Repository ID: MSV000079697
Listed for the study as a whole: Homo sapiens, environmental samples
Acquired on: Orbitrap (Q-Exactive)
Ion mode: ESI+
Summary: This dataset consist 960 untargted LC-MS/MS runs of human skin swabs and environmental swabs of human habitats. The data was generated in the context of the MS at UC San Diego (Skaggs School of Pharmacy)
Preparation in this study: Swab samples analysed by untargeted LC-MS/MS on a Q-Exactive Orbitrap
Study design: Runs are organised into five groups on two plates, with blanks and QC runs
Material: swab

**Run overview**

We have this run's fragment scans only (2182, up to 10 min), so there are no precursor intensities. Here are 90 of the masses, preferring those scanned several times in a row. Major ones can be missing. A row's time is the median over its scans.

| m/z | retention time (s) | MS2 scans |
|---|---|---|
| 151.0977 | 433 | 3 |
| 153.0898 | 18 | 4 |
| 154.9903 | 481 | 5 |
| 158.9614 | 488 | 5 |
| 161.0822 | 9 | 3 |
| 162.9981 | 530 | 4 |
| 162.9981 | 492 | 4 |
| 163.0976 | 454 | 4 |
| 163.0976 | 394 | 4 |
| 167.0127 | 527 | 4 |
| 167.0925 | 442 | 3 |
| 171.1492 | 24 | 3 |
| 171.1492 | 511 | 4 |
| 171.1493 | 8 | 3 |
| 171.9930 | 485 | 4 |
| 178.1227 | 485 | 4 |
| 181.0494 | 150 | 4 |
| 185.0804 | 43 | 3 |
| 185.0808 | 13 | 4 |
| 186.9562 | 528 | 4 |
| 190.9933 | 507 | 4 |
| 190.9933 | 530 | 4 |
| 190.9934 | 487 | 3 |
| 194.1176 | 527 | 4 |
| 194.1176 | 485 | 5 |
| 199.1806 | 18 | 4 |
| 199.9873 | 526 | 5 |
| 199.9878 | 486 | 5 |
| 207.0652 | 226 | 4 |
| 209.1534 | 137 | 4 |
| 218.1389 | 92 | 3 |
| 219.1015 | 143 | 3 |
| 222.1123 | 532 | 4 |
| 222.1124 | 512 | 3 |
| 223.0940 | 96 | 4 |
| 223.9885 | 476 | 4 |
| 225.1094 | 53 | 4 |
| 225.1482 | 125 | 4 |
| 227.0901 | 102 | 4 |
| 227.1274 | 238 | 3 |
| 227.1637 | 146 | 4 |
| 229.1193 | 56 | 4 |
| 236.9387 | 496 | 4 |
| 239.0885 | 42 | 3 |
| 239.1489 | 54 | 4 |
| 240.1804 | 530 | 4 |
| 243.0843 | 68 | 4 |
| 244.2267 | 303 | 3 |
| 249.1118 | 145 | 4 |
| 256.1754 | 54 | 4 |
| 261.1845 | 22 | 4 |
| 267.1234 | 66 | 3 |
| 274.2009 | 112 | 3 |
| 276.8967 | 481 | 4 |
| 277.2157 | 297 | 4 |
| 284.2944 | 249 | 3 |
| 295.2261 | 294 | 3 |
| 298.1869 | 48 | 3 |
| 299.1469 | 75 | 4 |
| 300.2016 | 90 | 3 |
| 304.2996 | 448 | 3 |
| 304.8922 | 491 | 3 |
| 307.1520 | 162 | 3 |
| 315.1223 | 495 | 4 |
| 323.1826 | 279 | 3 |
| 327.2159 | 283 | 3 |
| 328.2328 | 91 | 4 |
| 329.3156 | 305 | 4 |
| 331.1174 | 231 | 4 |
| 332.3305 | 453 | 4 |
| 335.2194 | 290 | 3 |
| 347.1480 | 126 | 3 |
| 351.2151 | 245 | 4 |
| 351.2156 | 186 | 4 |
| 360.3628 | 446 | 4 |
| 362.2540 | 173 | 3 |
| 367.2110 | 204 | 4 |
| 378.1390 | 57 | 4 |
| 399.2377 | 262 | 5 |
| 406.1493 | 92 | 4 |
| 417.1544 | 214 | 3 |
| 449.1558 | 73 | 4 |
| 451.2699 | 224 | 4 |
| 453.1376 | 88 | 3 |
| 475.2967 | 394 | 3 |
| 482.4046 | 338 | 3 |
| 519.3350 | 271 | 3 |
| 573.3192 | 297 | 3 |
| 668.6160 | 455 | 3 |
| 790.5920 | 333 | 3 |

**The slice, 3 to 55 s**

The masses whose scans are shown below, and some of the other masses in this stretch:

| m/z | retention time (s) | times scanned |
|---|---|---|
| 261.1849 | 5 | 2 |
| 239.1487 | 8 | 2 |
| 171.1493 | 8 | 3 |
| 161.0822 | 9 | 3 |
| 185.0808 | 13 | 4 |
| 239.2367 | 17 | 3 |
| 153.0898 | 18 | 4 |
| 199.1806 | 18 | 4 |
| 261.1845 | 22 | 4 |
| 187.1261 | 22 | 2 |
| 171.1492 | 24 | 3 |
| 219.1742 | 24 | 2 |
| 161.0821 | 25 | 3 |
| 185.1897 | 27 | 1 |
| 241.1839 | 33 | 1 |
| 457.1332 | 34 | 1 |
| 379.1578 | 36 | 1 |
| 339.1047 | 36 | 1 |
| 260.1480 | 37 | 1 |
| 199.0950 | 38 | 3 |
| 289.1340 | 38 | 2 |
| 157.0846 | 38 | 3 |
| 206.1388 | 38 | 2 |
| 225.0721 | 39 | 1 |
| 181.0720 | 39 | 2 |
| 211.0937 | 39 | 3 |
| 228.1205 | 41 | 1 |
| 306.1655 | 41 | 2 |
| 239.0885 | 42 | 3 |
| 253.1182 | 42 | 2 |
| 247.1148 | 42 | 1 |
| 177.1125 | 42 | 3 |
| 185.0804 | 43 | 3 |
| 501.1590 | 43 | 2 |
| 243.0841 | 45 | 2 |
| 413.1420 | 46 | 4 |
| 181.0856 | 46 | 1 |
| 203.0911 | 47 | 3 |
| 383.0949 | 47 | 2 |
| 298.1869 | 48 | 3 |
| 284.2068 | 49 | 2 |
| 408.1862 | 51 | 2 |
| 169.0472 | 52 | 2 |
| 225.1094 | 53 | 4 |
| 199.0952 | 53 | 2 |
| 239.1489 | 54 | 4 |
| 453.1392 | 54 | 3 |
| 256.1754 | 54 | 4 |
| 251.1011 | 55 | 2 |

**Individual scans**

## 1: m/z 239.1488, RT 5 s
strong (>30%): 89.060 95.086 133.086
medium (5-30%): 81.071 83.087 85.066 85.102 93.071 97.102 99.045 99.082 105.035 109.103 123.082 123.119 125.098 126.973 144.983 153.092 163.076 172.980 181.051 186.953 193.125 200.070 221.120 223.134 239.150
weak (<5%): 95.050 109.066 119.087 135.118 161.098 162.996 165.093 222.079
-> Likely pentaethylene glycol, OCCOCCOCCOCCOCCO (C10H22O6, [M+H]+). Class: Organooxygen compounds.
Structure candidates for C10H22O6 [M+H]+, most likely first:
pentaethylene glycol, OCCOCCOCCOCCOCCO, p=0.74
other, p=0.26
Peaks:
85.066 C5H9O+
85.102 C6H13+
89.060 C4H9O2+
95.086 C7H11+
109.066 C7H9O+
133.086 C6H13O3+
239.150 C10H23O6+ precursor

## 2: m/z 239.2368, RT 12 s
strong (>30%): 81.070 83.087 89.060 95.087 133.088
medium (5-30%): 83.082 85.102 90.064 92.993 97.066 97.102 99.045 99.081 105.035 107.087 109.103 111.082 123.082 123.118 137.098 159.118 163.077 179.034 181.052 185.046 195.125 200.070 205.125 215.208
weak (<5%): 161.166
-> The ion is C16H31O+. This scan alone may not settle the call.

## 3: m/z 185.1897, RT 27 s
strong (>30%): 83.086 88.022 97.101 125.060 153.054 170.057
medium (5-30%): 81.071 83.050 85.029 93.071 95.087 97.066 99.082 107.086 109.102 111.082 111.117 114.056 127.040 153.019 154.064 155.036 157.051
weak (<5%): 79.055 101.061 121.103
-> Ion C12H25O+, likely [M+H]+ of C12H24O; structure open. Some main peaks are unassigned, so the spectrum may be mixed.

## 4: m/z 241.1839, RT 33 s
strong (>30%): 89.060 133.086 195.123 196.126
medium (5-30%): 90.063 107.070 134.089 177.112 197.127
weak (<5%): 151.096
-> Likely 3,6,9,12-Tetraoxatetradecan-1-ol, CCOCCOCCOCCOCCO (C10H22O5, [M+NH4]+). Class: Organooxygen compounds. What was isolated is the M+1 isotope of that ion.

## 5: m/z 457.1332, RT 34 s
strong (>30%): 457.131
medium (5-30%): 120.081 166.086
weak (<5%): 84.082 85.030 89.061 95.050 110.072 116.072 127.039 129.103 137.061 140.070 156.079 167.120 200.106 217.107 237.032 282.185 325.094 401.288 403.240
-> By mass alone: 127.039 C6H7O3+, 120.081 C8H10N+, 95.050 C6H7O+. Possible markers: 120.081 (phenylalanine immonium). No confident formula. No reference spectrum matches.

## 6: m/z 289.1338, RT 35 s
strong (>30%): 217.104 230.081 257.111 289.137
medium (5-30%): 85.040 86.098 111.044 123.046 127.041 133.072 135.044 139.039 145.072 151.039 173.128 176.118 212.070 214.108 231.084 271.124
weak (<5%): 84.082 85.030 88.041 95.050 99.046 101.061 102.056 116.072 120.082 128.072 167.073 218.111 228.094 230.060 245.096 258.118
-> Losses from the precursor: H2O to 271.124. By mass alone: 85.040 C3H5N2O+. No confident formula. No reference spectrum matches.

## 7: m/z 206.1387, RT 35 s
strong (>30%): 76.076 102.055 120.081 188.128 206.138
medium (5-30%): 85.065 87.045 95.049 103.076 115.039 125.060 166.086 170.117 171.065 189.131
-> Likely Dexpanthenol, CC(C)(CO)C(O)C(=O)NCCCO (C9H19NO4, [M+H]+). Class: Fatty Acyls.
Structure candidates for C9H19NO4 [M+H]+, most likely first:
Dexpanthenol, CC(C)(CO)C(O)C(=O)NCCCO, p=0.80
other, p=0.20
Peaks:
76.076 C3H10NO+
85.065 C5H9O+
87.045 C4H7O2+
95.049 C6H7O+
102.055 C4H8NO2+
103.076 C5H11O2+
120.081 C8H10N+
125.060 C7H9O2+
170.117 C9H16NO2+
188.128 C9H18NO3+
206.138 C9H20NO4+ precursor

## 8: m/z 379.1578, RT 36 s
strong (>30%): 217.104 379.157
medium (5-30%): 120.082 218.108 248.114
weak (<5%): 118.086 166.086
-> Ion C14H28NaO10+, likely [M+Na]+ of C14H28O10; structure open.
Structure candidates for C14H28O10 [M+Na]+, most likely first:
OCCOCCOCCOCCOC1OC(CO)C(O)C(O)C1O, p=0.48
other, p=0.52
Peaks:
217.104 C8H18NaO5+
379.157 C14H28NaO10+ precursor

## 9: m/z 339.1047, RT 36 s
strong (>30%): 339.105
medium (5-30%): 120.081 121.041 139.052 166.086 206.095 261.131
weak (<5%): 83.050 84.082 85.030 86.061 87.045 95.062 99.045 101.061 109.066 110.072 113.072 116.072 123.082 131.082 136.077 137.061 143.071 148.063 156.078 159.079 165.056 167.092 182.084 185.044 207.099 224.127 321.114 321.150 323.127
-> By mass alone: 143.071 C7H11O3+, 120.081 C8H10N+. Possible markers: 120.081 (phenylalanine immonium). No confident formula. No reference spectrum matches.

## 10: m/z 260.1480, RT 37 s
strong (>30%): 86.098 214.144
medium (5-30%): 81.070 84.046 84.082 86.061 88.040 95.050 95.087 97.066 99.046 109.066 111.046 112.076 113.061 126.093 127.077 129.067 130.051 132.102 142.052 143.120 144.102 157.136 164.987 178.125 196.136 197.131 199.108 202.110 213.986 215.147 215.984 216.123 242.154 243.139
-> Best ion formula, uncertain: C12H22NO5+.

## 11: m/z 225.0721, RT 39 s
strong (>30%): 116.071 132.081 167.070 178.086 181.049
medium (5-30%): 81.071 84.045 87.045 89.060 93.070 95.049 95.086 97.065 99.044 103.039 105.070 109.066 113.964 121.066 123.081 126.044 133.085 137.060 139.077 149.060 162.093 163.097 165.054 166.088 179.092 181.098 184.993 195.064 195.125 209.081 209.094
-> By mass alone: 103.039 C4H7O3+, 99.044 C5H7O2+, 97.065 C6H9O+, 95.086 C7H11+, 95.049 C6H7O+, 93.070 C7H9+, 89.060 C4H9O2+, 87.045 C4H7O2+. No confident formula. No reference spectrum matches.

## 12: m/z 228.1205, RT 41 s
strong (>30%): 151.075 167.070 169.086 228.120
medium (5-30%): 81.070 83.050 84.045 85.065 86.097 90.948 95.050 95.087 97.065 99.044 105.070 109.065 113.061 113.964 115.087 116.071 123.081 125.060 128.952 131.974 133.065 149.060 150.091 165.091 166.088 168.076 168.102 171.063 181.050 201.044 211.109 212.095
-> Comes out with scan 7, and together they fit one molecule, C9H19NO4, as [M+H]+ there and [M+Na]+ here. That would make the ion C9H19NNaO4+.
Peaks:
81.070 C6H9+
83.050 C5H7O+
84.045 C4H6NO+
85.065 C5H9O+
86.097 C5H12N+
95.050 C6H7O+
97.065 C6H9O+
99.044 C5H7O2+
105.070 C8H9+
109.065 C7H9O+
116.071 C5H10NO2+
125.060 C7H9O2+
133.065 C9H9O+
150.091 C9H12NO+
151.075 C9H11O2+
168.102 C9H14NO2+
169.086 C9H13O3+
171.063 C6H12NaO4+
228.120 C9H19NNaO4+ precursor

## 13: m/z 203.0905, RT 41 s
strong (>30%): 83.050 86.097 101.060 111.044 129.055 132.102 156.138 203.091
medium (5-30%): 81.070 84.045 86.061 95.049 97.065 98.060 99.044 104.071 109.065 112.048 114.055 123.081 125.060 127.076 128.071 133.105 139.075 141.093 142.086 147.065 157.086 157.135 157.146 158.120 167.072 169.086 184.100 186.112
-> Losses from the precursor: CH2O2 + H2O to 139.075. By mass alone: 157.086 C8H13O3+, 129.055 C6H9O3+, 128.071 C6H10NO2+, 127.076 C7H11O2+, 125.060 C7H9O2+, 111.044 C6H7O2+, 109.065 C7H9O+, 101.060 C5H9O2+, 99.044 C5H7O2+, 98.060 C5H8NO+, 97.065 C6H9O+, 95.049 C6H7O+, 86.061 C4H8NO+, 84.045 C4H6NO+, 83.050 C5H7O+, 81.070 C6H9+. No confident formula. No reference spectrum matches.

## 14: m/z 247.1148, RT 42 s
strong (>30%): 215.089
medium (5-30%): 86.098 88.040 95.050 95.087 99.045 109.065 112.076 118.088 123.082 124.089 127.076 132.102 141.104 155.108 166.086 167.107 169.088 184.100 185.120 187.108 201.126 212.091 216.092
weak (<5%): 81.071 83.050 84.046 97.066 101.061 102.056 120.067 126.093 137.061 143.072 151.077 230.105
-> Losses from the precursor: CH4O to 215.089. By mass alone: 112.076 C6H10NO+, 109.065 C7H9O+. No confident formula. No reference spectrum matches.

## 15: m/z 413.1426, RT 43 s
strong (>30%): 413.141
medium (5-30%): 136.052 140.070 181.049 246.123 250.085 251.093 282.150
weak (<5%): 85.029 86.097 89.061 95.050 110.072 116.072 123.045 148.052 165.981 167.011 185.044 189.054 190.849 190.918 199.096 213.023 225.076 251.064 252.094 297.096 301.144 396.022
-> Ion C17H26NaO10+, likely [M+Na]+ of C17H26O10; structure open.

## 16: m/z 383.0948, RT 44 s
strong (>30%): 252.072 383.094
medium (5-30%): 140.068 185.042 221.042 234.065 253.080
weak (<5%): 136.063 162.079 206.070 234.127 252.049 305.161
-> Best ion formula, uncertain: C15H20NaO10+.

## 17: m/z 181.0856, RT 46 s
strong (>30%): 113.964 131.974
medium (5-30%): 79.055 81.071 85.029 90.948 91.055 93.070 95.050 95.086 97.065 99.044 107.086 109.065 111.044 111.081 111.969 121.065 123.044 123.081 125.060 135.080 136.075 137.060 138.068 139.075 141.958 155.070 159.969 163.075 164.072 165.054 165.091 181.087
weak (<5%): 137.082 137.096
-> Best ion formula, uncertain: C10H13O3+.

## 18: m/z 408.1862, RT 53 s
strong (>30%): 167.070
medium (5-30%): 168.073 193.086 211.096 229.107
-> Elutes with scan 15, and together they fit one molecule, C17H26O10, as [M+Na]+ there and [M+NH4]+ here. Tentatively COc1cc(CC(O)CO)cc(OC)c1OC1OC(CO)C(O)C(O)C1O or a related isomer (C17H26O10, [M+NH4]+).
Peaks:
167.070 C9H11O3+
193.086 C11H13O3+
211.096 C11H15O4+
229.107 C11H17O5+

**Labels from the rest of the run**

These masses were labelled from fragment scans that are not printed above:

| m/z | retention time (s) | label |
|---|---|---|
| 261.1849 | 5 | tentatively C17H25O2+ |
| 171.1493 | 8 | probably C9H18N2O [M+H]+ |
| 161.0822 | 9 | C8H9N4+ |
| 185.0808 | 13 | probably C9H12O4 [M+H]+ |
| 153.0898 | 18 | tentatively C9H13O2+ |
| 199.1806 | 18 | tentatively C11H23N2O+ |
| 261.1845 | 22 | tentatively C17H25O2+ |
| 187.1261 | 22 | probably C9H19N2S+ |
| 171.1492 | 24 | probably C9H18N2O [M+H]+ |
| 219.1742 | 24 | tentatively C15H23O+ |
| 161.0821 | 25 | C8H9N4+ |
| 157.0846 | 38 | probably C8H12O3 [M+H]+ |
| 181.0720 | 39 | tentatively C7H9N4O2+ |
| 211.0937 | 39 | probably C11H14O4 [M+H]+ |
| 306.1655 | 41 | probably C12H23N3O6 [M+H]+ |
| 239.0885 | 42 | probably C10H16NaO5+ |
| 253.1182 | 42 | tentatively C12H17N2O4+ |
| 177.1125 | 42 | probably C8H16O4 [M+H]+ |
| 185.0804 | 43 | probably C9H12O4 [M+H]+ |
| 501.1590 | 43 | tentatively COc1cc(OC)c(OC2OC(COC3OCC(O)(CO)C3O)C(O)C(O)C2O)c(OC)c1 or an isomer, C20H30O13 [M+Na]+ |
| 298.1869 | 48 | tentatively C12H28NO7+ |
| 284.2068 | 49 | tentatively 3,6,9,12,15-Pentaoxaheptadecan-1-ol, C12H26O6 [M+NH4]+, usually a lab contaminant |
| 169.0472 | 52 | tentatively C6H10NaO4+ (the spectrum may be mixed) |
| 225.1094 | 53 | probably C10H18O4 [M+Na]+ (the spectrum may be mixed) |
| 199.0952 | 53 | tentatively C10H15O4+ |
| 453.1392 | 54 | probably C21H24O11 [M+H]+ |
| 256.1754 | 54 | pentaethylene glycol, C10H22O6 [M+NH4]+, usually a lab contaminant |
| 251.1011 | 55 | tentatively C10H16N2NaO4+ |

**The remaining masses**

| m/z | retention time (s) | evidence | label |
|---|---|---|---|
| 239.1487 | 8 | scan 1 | likely pentaethylene glycol, C10H22O6 [M+H]+, usually a lab contaminant |
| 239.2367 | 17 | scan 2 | probably C16H31O+ |
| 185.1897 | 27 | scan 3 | probably C12H24O [M+H]+ (the spectrum may be mixed) |
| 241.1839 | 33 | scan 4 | perhaps an isotope peak of C10H26NO5+ |
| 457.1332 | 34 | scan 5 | unassigned |
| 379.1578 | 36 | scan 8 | probably C14H28O10 [M+Na]+ |
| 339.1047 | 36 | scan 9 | unassigned |
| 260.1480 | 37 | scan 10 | tentatively C12H22NO5+ |
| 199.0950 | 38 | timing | probably [M+Na]+ of the molecule that gives 177.1125 (C8H16O4) |
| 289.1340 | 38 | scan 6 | unassigned |
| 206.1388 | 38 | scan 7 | likely Dexpanthenol, C9H19NO4 [M+H]+ |
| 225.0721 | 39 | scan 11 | unassigned |
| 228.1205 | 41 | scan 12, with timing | probably [M+Na]+ of the molecule that gives 206.1388 (likely Dexpanthenol) |
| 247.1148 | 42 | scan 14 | unassigned |
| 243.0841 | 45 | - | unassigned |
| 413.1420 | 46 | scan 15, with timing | probably [M+Na]+ of the molecule that gives 408.1862 (tentatively COc1cc(CC(O)CO)cc(OC)c1OC1OC(CO)C(O)C(O)C1O or an isomer) |
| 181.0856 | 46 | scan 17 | tentatively C10H13O3+ |
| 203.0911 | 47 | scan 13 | unassigned |
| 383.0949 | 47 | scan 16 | tentatively C15H20NaO10+ |
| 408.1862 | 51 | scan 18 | tentatively COc1cc(CC(O)CO)cc(OC)c1OC1OC(CO)C(O)C(O)C1O or an isomer, C17H26O10 [M+NH4]+ |
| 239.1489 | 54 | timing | probably [M+H]+ of the molecule that gives 256.1754 (pentaethylene glycol), usually a lab contaminant |

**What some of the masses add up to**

- At 38 s, 2 masses probably come from one molecule, likely Dexpanthenol (C9H19NO4): 206.1388 [M+H]+ and 228.1205 [M+Na]+.
- At 42 s, 2 masses probably come from one molecule, C8H16O4: 177.1125 [M+H]+ and 199.0950 [M+Na]+.
- At 51 s, 2 masses probably come from one molecule, tentatively COc1cc(CC(O)CO)cc(OC)c1OC1OC(CO)C(O)C(O)C1O or an isomer (C17H26O10): 408.1862 [M+NH4]+ and 413.1420 [M+Na]+.
- At 54 s, 2 masses probably come from one molecule, pentaethylene glycol (C10H22O6), usually a lab contaminant: 256.1754 [M+NH4]+ and 239.1489 [M+H]+.